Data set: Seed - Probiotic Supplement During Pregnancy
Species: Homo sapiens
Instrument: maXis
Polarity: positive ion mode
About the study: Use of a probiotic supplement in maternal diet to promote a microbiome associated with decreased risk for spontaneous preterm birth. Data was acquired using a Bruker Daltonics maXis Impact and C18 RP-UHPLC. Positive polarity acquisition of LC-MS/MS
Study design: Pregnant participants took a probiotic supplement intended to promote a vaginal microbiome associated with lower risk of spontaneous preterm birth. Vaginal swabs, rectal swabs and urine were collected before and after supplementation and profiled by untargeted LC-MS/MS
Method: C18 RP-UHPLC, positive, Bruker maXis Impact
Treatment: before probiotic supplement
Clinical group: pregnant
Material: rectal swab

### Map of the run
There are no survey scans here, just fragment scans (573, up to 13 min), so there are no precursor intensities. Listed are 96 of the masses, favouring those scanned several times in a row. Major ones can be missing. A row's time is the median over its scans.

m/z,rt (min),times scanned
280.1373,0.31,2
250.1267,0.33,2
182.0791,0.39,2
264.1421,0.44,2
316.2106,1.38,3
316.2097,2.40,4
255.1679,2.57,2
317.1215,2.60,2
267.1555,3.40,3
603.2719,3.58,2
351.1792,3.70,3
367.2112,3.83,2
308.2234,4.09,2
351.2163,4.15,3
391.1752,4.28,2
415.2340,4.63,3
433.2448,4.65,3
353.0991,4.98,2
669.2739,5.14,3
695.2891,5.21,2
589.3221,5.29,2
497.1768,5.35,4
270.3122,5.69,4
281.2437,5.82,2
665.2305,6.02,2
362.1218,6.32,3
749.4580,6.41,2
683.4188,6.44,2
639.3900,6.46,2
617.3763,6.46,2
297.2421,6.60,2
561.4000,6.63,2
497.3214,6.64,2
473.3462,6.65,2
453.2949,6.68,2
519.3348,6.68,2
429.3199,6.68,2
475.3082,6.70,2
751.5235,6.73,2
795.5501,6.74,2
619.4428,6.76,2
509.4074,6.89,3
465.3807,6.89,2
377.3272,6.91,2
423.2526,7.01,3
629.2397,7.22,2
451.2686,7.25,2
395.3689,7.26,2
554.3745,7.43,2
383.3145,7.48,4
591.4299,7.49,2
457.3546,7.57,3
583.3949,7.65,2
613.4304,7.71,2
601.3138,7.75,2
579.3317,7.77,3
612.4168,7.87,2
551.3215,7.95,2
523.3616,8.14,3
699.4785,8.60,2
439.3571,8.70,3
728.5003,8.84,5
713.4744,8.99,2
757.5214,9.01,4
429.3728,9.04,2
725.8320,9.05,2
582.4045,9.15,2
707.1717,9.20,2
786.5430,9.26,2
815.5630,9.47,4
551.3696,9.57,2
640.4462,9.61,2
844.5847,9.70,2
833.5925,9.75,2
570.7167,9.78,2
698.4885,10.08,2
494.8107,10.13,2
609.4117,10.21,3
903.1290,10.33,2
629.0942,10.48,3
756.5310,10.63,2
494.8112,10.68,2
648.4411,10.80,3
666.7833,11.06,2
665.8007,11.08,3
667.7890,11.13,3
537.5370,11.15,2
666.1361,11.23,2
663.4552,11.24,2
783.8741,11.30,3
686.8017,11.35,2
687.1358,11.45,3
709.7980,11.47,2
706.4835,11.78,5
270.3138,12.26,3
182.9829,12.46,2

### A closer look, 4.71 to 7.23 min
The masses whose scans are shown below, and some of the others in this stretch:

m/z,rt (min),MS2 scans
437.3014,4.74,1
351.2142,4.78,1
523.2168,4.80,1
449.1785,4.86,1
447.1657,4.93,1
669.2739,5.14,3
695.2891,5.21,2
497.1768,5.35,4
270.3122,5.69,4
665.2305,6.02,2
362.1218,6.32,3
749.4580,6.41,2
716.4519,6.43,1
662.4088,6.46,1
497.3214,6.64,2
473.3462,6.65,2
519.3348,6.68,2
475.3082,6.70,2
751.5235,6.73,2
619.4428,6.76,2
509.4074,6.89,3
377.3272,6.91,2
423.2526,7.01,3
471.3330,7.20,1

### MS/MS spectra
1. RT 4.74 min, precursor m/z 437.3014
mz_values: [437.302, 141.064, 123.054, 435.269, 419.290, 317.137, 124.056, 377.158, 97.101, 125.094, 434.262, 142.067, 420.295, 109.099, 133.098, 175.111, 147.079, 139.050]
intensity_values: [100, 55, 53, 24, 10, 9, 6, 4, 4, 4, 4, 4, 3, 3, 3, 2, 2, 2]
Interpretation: Best ion formula, uncertain: C24H41N2O5+. A better scan would help confirm this. (p = 0.73).
Fragment ions:
m/z 437.302 C24H41N2O5+ (precursor)
m/z 419.290 C24H39N2O4+ (H2O lost)
m/z 175.111 C12H15O+
m/z 147.079 C10H11O+
m/z 141.064 C6H9N2O2+
m/z 133.098 C5H13N2O2+
m/z 97.101 C7H13+

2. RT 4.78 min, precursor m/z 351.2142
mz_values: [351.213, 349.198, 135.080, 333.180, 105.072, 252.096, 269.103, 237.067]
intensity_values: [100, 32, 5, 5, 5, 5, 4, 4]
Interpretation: Best ion formula, uncertain: C18H32NaO5+. A better scan would help confirm this.

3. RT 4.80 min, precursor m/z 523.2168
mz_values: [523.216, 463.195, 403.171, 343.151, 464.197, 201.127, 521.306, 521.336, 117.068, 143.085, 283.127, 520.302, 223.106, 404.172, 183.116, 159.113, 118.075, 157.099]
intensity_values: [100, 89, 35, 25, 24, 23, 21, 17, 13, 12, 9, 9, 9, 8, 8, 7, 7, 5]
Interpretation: C24H36NaO11+; most likely C24H36O11 as [M+Na]+. No structure assigned. (p = 0.73).
Fragment ions:
m/z 523.216 C24H36NaO11+ (precursor)
m/z 463.195 C22H32NaO9+ (C2H4O2 lost)
m/z 343.151 C18H24NaO5+
m/z 143.085 C11H11+

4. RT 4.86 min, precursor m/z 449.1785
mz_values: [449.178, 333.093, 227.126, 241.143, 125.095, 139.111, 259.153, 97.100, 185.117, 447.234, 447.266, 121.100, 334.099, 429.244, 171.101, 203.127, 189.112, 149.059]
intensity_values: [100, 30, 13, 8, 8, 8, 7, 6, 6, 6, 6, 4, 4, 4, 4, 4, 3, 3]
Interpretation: Best ion formula, uncertain: C21H30NaO9+. A better scan would help confirm this. (p = 0.72).
Fragment ions:
m/z 449.178 C21H30NaO9+ (precursor)
m/z 333.093 C15H18NaO7+
m/z 203.127 C10H19O4+
m/z 189.112 C9H17O4+
m/z 97.100 C7H13+

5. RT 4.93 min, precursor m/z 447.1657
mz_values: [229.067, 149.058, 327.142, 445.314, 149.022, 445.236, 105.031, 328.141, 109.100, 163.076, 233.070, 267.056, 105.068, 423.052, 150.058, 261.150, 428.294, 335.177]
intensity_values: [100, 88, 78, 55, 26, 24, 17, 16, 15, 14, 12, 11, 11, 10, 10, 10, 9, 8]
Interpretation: Best ion formula, uncertain: C23H27O9+. (p = 0.88). Likely class: Benzene and substituted derivatives. A better scan would help confirm this.
Ranked candidates for C23H26O9 [M+H]+:
O=C(OCCOCCOCCOCCOC(=O)c1ccccc1C(=O)O)c1ccccc1 (in silico) 10%
O=C(OCCOCCOC(=O)c1ccccc1C(=O)OCCOCCO)c1ccccc1 (in silico) 5%
other 85%
Fragment ions:
m/z 327.142 C16H23O7+
m/z 261.150 C16H21O3+
m/z 229.067 C17H9O+
m/z 163.076 C10H11O2+
m/z 149.058 C9H9O2+
m/z 149.022 C8H5O3+
m/z 109.100 C8H13+
m/z 105.068 C8H9+

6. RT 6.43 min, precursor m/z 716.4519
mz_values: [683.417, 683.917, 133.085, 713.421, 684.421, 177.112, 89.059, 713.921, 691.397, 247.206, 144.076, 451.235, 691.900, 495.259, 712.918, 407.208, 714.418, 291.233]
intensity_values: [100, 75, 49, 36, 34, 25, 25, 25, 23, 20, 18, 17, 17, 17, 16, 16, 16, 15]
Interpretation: Small ions: 89.059 C4H9O2+.

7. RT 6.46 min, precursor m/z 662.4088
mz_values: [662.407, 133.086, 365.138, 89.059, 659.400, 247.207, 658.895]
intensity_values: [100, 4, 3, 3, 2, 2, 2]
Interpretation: Best ion formula, uncertain: C30H66NO10P2+. This ion alone may not settle the call. (p = 0.51).
Fragment ions:
m/z 247.207 C17H27O+
m/z 133.086 C6H13O3+
m/z 89.059 C4H9O2+

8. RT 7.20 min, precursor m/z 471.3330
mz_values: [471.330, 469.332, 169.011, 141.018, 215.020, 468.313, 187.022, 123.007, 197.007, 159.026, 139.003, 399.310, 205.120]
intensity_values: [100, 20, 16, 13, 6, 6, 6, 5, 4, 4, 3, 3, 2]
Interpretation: Best ion formula, uncertain: C26H47O7+. (p = 0.51).
Fragment ions:
m/z 471.330 C26H47O7+ (precursor)
m/z 399.310 C23H43O5+ (C3H4O2 lost)
m/z 187.022 C7H7O6+
m/z 169.011 C7H5O5+
m/z 141.018 C6H5O4+

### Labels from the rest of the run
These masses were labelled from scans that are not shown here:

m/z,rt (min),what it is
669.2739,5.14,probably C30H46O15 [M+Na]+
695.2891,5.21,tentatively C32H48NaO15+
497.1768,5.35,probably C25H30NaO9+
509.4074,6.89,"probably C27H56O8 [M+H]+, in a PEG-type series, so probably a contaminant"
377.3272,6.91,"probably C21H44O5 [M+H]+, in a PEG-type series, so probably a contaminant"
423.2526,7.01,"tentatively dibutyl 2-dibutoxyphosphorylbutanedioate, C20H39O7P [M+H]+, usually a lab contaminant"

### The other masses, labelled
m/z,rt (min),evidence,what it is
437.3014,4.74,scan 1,tentatively C24H41N2O5+
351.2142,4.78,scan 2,tentatively C18H32NaO5+
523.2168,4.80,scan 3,probably C24H36O11 [M+Na]+
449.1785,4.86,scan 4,tentatively C21H30NaO9+
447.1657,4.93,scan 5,tentatively C23H27O9+
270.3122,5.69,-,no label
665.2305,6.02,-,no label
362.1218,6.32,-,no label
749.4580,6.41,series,"likely an ethoxylated polymer, in a series 44.026 Da apart in neutral mass"
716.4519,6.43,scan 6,no label
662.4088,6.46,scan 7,tentatively C30H66NO10P2+
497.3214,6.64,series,"likely an ethoxylated polymer, in a series 44.026 Da apart in neutral mass"
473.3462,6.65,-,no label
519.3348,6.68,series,"likely an ethoxylated polymer, in a series 44.026 Da apart in neutral mass"
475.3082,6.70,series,"likely an ethoxylated polymer, in a series 44.026 Da apart in neutral mass"
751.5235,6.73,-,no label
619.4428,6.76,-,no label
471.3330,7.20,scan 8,tentatively C26H47O7+